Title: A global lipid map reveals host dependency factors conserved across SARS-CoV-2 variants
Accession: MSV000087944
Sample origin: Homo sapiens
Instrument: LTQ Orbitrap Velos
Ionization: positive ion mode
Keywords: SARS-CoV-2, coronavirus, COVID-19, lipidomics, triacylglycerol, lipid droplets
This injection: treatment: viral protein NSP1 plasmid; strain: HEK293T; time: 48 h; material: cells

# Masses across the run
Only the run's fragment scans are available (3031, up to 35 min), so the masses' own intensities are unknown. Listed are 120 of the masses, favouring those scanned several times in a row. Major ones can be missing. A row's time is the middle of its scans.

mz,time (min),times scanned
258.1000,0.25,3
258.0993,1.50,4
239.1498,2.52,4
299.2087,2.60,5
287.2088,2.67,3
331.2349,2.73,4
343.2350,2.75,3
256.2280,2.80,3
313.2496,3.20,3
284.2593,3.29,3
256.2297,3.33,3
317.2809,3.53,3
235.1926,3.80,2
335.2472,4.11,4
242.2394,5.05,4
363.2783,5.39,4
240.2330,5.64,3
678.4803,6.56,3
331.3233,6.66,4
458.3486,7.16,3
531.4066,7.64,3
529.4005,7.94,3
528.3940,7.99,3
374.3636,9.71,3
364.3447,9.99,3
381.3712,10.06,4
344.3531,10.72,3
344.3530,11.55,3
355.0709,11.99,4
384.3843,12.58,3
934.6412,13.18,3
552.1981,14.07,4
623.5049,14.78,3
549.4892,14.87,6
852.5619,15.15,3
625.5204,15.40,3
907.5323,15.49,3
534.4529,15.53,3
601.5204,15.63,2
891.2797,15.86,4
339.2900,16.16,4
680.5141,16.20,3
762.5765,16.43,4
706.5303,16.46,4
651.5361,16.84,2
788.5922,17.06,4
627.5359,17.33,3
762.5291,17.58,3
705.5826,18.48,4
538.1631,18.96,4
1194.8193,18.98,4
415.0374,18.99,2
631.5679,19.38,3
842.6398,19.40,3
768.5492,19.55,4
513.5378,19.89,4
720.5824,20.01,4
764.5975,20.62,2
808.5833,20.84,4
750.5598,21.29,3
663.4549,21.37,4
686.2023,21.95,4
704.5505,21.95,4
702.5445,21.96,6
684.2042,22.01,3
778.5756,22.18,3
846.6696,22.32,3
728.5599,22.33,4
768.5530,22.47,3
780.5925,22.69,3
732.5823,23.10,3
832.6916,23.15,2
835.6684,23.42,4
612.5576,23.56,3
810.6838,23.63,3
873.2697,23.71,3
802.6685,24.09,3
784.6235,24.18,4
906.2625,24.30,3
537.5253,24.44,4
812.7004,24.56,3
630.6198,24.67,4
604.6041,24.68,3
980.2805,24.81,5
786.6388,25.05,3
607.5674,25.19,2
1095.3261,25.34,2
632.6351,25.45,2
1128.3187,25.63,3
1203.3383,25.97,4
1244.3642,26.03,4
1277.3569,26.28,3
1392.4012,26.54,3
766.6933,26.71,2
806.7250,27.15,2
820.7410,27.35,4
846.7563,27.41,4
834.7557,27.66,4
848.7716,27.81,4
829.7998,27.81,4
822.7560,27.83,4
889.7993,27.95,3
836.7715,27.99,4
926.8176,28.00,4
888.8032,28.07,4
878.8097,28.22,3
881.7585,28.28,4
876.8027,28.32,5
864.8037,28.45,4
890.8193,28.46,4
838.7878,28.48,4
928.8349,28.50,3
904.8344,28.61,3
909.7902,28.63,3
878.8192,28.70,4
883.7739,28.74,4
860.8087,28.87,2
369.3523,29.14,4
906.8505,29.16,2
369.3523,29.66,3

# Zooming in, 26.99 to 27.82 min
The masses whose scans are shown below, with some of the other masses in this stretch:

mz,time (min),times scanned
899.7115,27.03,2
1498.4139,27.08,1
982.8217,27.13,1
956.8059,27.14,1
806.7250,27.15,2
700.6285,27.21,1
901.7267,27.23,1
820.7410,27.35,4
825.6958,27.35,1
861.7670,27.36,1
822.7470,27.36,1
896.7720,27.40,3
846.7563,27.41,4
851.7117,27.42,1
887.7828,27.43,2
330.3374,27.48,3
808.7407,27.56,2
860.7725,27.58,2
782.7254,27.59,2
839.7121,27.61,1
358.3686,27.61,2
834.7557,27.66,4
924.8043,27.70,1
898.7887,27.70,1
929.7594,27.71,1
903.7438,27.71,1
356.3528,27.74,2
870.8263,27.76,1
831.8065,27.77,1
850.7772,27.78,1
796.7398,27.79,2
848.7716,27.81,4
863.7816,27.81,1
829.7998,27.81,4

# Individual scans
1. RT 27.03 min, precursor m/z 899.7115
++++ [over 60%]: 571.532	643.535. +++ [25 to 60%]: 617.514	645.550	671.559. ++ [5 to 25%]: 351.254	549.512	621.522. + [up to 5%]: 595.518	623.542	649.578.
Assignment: Tentative composition C57H96NaO6+.
Peak formulas, by exact mass:
  m/z 671.559 C41H76NaO5+
  m/z 649.578 C41H77O5+
  m/z 621.522 C40H70NaO3+
  m/z 571.532 C35H71O5+
  m/z 351.254 C21H35O4+

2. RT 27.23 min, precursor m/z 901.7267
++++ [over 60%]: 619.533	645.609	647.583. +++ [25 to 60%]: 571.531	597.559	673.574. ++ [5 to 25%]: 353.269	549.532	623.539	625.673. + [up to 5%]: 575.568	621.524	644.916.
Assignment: Tentative composition C57H98NaO6+. This ion alone may not settle the call.

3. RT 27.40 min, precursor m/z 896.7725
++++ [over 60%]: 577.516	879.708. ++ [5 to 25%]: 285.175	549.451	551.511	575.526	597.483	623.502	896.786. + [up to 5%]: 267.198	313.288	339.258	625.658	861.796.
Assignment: The ion is C57H102NO6+.

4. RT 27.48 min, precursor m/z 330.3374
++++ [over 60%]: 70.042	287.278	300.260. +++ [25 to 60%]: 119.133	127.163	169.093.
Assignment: Tentative composition C20H44NO2+. Some main peaks are unassigned, so the spectrum may be mixed.

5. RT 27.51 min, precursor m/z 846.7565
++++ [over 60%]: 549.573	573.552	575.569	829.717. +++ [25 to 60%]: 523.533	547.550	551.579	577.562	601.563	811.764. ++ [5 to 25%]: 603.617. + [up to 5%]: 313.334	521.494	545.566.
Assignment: Tentative composition C53H100NO6+.

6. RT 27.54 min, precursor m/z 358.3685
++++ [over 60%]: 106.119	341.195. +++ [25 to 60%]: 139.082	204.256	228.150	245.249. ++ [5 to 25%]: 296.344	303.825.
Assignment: The ion is C22H48NO2+.

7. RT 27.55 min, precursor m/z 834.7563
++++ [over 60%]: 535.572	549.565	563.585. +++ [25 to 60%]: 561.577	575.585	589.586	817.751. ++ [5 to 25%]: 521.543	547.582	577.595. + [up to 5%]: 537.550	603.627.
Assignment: Tentative composition C52H100NO6+. This scan alone may not settle the call.

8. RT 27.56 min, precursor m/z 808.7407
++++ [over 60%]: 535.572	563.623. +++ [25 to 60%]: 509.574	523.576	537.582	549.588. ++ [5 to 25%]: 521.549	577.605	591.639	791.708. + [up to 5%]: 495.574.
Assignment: The ion is C50H98NO6+. This scan alone may not settle the call.

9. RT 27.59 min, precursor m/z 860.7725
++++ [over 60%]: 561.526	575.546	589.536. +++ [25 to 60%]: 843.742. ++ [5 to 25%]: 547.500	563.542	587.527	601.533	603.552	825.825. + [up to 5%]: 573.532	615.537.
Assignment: Tentative composition C54H102NO6+.

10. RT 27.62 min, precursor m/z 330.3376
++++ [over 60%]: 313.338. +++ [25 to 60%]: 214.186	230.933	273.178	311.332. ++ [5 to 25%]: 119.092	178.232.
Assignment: Tentative composition C20H44NO2+. This scan alone may not settle the call. Some main peaks are unassigned, so the spectrum may be mixed.

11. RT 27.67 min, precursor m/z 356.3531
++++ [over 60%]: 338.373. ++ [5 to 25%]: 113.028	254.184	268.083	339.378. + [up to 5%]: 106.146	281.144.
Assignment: The ion is C22H46NO2+. Some main peaks are unassigned, so the spectrum may be mixed.

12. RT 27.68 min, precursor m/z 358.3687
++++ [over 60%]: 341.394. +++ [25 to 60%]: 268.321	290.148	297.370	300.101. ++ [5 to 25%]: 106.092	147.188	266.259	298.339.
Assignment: Tentative composition C22H48NO2+.

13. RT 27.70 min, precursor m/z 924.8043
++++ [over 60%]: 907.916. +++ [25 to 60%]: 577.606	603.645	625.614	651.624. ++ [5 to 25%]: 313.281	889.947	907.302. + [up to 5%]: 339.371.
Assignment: Tentative composition C59H106NO6+. Some main peaks are unassigned, so the spectrum may be mixed.

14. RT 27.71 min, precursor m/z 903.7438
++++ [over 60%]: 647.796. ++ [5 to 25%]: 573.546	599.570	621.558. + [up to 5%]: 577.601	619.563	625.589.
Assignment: The ion is C57H100NaO6+. This scan alone may not settle the call.

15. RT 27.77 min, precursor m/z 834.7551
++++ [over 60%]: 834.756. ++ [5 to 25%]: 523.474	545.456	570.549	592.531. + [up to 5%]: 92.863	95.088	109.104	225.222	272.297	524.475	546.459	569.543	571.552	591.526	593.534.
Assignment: Tentative composition C52H100NO6+. This scan alone may not settle the call.

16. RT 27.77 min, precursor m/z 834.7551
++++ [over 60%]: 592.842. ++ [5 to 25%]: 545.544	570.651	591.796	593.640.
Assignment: Tentative composition C52H100NO6+. This scan alone may not settle the call. Some main peaks are unassigned, so the spectrum may be mixed.

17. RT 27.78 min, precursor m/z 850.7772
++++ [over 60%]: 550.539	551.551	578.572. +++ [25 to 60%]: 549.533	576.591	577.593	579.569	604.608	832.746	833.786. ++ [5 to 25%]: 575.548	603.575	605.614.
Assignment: Tentative composition C53H102NO6+. The selected precursor is its M+2 isotope peak.

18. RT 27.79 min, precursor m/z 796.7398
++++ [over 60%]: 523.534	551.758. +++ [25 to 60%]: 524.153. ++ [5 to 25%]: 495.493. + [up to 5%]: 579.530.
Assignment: Tentative composition C49H98NO6+. This scan alone may not settle the call. Some main peaks are unassigned, so the spectrum may be mixed.

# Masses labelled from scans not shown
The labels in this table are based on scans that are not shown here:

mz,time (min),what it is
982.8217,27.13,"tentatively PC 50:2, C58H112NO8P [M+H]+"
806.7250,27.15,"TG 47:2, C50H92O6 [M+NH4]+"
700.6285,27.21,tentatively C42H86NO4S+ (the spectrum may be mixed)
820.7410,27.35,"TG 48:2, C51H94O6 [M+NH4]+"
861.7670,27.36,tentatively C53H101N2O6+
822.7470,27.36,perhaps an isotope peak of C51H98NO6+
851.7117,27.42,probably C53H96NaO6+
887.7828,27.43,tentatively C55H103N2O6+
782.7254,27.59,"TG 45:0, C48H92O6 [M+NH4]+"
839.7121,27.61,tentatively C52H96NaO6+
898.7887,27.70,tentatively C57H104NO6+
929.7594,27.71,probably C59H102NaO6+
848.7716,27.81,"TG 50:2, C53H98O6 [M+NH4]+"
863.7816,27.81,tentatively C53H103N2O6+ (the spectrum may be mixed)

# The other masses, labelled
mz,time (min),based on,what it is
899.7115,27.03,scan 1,tentatively C57H96NaO6+
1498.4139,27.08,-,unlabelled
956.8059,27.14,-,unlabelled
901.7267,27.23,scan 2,tentatively C57H98NaO6+
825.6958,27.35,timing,probably [M+Na]+ of the molecule that gives 820.7410 (TG 48:2)
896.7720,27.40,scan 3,probably C57H102NO6+
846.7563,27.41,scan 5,tentatively C53H100NO6+
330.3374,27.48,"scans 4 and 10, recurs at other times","tentatively C20H44NO2+ (the spectrum may be mixed) (perhaps background, or a peak's tail)"
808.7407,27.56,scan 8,probably C50H98NO6+
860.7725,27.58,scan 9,tentatively C54H102NO6+
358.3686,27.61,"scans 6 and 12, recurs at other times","probably C22H48NO2+ (perhaps background, or a peak's tail)"
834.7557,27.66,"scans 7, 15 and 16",tentatively C52H100NO6+
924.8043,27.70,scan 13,tentatively C59H106NO6+ (the spectrum may be mixed)
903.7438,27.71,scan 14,probably C57H100NaO6+
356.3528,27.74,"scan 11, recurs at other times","probably C22H46NO2+ (the spectrum may be mixed) (perhaps background, or a peak's tail)"
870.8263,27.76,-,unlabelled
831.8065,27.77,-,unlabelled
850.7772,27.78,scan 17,perhaps an isotope peak of C53H102NO6+
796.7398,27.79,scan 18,tentatively C49H98NO6+ (the spectrum may be mixed)
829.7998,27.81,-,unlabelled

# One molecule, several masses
- At 27.35 min, 2 masses probably come from one molecule, TG 48:2 (C51H94O6): 820.7410 [M+NH4]+ and 825.6958 [M+Na]+.